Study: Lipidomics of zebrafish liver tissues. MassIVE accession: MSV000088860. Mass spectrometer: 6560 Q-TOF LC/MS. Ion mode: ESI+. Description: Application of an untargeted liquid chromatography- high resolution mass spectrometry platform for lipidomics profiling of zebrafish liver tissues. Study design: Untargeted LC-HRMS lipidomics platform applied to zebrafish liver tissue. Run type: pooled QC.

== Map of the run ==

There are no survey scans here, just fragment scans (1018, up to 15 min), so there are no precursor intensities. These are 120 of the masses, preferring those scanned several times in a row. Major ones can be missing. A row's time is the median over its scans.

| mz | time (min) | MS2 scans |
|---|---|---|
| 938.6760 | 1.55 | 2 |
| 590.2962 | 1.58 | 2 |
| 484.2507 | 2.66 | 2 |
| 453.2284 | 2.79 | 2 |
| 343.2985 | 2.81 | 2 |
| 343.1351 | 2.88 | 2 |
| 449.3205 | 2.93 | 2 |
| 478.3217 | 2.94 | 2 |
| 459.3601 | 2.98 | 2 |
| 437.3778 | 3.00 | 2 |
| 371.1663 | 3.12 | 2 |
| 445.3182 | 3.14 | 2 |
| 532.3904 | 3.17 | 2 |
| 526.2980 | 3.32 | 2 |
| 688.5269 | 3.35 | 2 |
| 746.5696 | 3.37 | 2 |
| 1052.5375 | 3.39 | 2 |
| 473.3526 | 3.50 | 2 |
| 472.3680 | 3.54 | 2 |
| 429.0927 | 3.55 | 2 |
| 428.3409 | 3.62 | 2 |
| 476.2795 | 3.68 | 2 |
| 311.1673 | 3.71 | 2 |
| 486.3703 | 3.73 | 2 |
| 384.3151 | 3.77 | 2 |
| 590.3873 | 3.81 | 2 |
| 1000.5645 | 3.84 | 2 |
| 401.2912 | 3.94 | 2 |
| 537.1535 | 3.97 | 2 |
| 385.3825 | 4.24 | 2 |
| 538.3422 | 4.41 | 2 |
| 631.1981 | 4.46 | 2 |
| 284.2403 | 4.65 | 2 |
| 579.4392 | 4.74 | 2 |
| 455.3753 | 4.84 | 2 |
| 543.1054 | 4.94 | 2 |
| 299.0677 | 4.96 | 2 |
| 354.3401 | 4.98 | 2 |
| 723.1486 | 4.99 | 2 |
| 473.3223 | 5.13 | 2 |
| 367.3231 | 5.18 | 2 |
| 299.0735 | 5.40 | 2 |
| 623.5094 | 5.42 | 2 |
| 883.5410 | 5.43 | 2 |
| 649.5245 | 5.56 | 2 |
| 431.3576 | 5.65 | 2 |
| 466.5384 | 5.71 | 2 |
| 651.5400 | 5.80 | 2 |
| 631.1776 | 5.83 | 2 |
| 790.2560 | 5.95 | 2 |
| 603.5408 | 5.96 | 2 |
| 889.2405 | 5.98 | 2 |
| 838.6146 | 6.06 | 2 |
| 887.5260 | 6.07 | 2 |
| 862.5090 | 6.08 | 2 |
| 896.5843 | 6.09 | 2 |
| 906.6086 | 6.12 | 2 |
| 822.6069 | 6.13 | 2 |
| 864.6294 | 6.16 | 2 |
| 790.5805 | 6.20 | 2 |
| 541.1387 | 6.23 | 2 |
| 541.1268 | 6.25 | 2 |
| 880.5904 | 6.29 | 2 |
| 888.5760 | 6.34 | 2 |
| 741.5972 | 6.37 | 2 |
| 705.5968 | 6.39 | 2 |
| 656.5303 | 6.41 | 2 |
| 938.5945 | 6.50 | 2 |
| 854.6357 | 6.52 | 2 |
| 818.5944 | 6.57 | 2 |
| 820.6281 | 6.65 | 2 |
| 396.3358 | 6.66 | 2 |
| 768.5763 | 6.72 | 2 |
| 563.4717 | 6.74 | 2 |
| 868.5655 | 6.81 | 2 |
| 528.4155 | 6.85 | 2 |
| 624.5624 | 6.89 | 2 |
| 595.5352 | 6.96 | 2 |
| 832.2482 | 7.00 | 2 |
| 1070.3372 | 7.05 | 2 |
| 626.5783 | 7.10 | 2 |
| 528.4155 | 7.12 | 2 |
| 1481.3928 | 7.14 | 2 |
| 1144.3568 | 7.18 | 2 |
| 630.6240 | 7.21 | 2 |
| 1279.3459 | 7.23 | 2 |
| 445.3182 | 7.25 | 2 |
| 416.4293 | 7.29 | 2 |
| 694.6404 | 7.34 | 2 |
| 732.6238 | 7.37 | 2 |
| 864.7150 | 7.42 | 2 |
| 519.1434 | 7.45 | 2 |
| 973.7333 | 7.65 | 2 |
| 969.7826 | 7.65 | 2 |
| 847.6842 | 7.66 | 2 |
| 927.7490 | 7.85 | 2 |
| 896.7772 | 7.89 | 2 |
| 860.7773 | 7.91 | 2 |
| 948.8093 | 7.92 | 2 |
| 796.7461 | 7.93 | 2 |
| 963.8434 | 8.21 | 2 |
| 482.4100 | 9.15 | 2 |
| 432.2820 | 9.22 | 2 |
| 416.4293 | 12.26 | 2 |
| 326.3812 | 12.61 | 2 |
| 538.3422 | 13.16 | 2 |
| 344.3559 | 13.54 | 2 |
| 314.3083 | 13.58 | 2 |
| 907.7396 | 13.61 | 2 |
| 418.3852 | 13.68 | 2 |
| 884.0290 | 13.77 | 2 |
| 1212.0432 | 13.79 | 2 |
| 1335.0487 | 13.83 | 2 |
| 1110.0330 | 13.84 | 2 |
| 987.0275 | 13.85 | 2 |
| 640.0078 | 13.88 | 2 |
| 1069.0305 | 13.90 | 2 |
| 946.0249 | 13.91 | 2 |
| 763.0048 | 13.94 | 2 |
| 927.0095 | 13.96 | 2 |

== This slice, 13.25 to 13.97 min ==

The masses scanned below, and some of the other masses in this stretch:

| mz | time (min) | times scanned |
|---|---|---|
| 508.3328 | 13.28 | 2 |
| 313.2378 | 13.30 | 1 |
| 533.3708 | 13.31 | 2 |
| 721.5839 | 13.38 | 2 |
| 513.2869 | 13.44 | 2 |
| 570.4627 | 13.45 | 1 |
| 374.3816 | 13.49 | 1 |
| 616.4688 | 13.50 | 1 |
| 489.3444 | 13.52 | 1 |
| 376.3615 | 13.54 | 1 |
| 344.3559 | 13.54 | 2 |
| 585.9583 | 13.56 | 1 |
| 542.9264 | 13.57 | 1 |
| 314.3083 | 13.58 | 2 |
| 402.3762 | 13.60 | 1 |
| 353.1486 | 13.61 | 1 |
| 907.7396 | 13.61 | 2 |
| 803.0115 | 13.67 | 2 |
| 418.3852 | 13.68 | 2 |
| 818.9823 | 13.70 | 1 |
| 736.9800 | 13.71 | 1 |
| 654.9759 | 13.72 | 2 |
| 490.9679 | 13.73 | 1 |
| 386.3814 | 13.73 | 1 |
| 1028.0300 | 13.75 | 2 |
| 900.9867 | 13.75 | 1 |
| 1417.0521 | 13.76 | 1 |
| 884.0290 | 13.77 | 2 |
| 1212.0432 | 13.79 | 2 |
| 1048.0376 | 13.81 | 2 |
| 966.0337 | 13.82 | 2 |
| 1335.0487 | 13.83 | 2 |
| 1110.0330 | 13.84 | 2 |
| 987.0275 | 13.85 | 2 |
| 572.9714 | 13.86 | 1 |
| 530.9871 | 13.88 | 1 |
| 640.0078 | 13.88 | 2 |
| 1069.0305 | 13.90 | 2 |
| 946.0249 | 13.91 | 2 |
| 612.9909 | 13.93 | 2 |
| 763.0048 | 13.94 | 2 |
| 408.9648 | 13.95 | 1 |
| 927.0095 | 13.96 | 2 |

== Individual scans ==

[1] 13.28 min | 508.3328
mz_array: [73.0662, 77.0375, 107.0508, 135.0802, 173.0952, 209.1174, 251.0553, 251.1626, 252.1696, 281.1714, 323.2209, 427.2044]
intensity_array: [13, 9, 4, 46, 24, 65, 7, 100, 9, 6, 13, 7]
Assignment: Assigned ions: 251.1626 C15H23O3+, 209.1174 C12H17O3+, 173.0952 C12H13O+, 135.0802 C9H11O+. C28H46NO7+; most likely C28H42O7 as [M+NH4]+. No structure assigned.
Chance of each structure for C28H42O7 [M+NH4]+: COCC(C)OCC(O)COc1ccc(C(C)(C)c2ccc(OCC(O)COC(C)C)cc2)cc1 (in silico) (16%); something else (84%)

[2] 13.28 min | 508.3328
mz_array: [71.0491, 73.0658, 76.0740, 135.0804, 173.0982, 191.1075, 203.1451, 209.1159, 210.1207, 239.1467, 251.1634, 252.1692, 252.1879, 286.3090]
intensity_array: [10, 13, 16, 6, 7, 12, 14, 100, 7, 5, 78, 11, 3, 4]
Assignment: Fragments: 251.1634 C15H23O3+, 209.1159 C12H17O3+. C28H46NO7+; most likely C28H42O7 as [M+NH4]+. No structure assigned.
Chance of each structure for C28H42O7 [M+NH4]+: COCC(C)OCC(O)COc1ccc(C(C)(C)c2ccc(OCC(O)COC(C)C)cc2)cc1 (in silico) (16%); something else (84%)

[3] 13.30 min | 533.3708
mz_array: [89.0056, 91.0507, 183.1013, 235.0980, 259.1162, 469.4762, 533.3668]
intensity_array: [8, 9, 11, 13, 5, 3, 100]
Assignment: Best ion formula, uncertain: C26H54NaO9+. Another ion of the same compound would help confirm this.

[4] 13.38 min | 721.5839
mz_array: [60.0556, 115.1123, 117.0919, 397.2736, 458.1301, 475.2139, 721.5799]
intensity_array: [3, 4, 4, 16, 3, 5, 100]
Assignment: Small ions: 117.0919 C6H13O2+, 115.1123 C7H15O+.

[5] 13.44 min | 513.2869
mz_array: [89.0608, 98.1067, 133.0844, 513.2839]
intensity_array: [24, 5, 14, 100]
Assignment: Best ion formula, uncertain: C28H42NaO7+. Another ion of the same compound would help confirm this.

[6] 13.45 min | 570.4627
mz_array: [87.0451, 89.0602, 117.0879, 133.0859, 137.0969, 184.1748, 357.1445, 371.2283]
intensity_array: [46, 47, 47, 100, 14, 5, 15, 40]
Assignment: Assigned ions: 371.2283 C16H35O9+, 137.0969 C9H13O+, 133.0859 C6H13O3+, 89.0602 C4H9O2+. Best ion formula, uncertain: C29H64NO9+.
Chance of each structure for C29H60O9 [M+NH4]+: CCCCCCCCCCCCCOCCOCCOCCOCCOCCOCCOCCOCCO (16%); CC(C)CCCCCCCCCCOCCOCCOCCOCCOCCOCCOCCOCCO (3%); something else (81%)

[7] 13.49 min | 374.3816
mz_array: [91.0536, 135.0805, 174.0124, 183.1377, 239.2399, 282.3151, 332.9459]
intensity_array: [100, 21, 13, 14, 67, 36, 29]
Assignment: Peaks explained: 282.3151 C19H40N+, 91.0536 C7H7+. The ion is C26H48N+.

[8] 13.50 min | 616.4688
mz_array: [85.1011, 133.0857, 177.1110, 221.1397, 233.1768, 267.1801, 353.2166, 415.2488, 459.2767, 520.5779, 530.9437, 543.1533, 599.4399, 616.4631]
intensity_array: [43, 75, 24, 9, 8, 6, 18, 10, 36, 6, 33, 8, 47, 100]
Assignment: C30H66NO11+; most likely C30H62O11 as [M+NH4]+. No structure assigned.
Chance of each structure for C30H62O11 [M+NH4]+: CCCCCCCCCCOCCOCCOCCOCCOCCOCCOCCOCCOCCOCCO (37%); CCCCCCC(CCC)OCCOCCOCCOCCOCCOCCOCCOCCOCCOCCO (6%); CCCCCCCCCCC(O)COCCOCCOCCOCCOCCOCCOCCOCCOCCO (5%); something else (52%)

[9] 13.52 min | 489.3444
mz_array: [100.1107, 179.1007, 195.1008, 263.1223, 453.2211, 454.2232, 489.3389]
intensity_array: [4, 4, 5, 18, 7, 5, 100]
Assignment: The ion is C24H50NaO8+. Another ion of the same compound would help confirm this.

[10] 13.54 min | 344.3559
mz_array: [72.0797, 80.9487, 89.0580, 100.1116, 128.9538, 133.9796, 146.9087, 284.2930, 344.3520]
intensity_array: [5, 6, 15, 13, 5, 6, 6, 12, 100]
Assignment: Fragment formulas: 284.2930 C18H38NO+, 100.1116 C6H14N+, 72.0797 C4H10N+. Best ion formula, uncertain: C21H46NO2+.

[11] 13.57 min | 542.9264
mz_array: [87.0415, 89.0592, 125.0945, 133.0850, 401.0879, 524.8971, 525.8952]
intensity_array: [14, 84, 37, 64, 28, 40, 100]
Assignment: Losses from the precursor: NH3 to 525.8952. Small ions: 89.0592 C4H9O2+. Commonly read as 89.0592 (polyethylene glycol unit), though other structures fit.

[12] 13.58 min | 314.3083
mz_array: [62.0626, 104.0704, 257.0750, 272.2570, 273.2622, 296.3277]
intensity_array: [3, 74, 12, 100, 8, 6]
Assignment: Fragment formulas: 272.2570 C16H34NO2+, 104.0704 C4H10NO2+. Best ion formula, uncertain: C19H40NO2+.

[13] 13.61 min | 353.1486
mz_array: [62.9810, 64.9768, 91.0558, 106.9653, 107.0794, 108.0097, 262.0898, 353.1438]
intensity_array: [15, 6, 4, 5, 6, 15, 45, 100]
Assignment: Tentatively Benzyltriphenylphosphonium, c1ccc(C[P+](c2ccccc2)(c2ccccc2)c2ccccc2)cc1 (C25H22P, [M]+).

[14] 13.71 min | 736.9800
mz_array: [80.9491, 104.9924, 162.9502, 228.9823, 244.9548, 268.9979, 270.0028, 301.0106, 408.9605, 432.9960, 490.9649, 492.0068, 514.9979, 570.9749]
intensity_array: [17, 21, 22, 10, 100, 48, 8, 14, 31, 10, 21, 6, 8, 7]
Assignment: Likely salt cluster ion: C16H24O16ClNa10+. This scan alone may not settle the call.

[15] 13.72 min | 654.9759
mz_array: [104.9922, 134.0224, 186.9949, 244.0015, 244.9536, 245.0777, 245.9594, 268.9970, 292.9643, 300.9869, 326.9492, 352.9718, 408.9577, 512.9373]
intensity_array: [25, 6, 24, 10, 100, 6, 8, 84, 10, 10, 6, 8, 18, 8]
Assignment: Likely salt cluster ion: C14H21O14ClNa9+. This scan alone may not settle the call.

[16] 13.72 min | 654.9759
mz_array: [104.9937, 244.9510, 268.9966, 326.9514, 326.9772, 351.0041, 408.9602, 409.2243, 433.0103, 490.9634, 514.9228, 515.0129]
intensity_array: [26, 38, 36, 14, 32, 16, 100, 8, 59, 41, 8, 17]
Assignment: Likely salt cluster ion: C14H21O14ClNa9+.

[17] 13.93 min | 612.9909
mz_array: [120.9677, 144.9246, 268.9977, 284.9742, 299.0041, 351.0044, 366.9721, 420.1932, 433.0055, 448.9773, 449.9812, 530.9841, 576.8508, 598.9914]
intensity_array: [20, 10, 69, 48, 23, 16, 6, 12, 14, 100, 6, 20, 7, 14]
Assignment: Reads as inorganic or metal-containing ion.

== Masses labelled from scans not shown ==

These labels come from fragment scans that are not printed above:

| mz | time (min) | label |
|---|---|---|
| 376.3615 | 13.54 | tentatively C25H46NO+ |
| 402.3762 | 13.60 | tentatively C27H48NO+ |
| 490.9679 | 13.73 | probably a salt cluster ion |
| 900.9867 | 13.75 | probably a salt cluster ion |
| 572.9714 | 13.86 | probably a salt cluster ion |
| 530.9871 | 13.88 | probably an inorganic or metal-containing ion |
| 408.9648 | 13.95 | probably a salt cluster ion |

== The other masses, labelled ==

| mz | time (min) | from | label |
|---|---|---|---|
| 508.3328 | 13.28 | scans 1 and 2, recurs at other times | probably C28H42O7 [M+NH4]+ (perhaps background, or a peak's tail) |
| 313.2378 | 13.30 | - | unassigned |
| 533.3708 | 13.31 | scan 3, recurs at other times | tentatively C26H54NaO9+ (perhaps background, or a peak's tail) |
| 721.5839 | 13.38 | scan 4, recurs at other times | unassigned (perhaps background, or a peak's tail) |
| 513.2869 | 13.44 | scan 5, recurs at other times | tentatively C28H42NaO7+ (perhaps background, or a peak's tail) |
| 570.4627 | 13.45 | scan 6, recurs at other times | tentatively C29H64NO9+ (perhaps background, or a peak's tail) |
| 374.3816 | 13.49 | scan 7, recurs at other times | probably C26H48N+ (perhaps background, or a peak's tail) |
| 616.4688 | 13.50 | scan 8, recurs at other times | probably C30H62O11 [M+NH4]+ (perhaps background, or a peak's tail) |
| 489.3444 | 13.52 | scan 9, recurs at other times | probably C24H50NaO8+ (perhaps background, or a peak's tail) |
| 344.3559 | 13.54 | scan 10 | tentatively C21H46NO2+ |
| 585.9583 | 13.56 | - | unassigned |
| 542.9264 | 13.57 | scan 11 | unassigned |
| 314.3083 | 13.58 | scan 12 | tentatively C19H40NO2+ |
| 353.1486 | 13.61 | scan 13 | tentatively Benzyltriphenylphosphonium, C25H22P [M]+, usually a lab contaminant |
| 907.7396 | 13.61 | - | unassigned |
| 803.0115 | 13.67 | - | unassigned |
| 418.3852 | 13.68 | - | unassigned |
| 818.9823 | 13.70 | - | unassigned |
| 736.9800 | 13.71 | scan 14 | probably a salt cluster ion |
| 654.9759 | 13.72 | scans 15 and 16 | probably a salt cluster ion |
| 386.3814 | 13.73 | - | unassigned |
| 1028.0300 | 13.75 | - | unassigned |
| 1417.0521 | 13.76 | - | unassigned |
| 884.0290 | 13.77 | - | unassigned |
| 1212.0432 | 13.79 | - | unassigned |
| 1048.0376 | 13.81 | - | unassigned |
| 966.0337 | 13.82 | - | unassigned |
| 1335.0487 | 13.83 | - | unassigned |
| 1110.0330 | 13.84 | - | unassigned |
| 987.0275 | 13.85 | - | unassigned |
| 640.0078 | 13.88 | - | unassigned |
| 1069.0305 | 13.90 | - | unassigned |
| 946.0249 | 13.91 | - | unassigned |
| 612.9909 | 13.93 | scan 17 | probably an inorganic or metal-containing ion |
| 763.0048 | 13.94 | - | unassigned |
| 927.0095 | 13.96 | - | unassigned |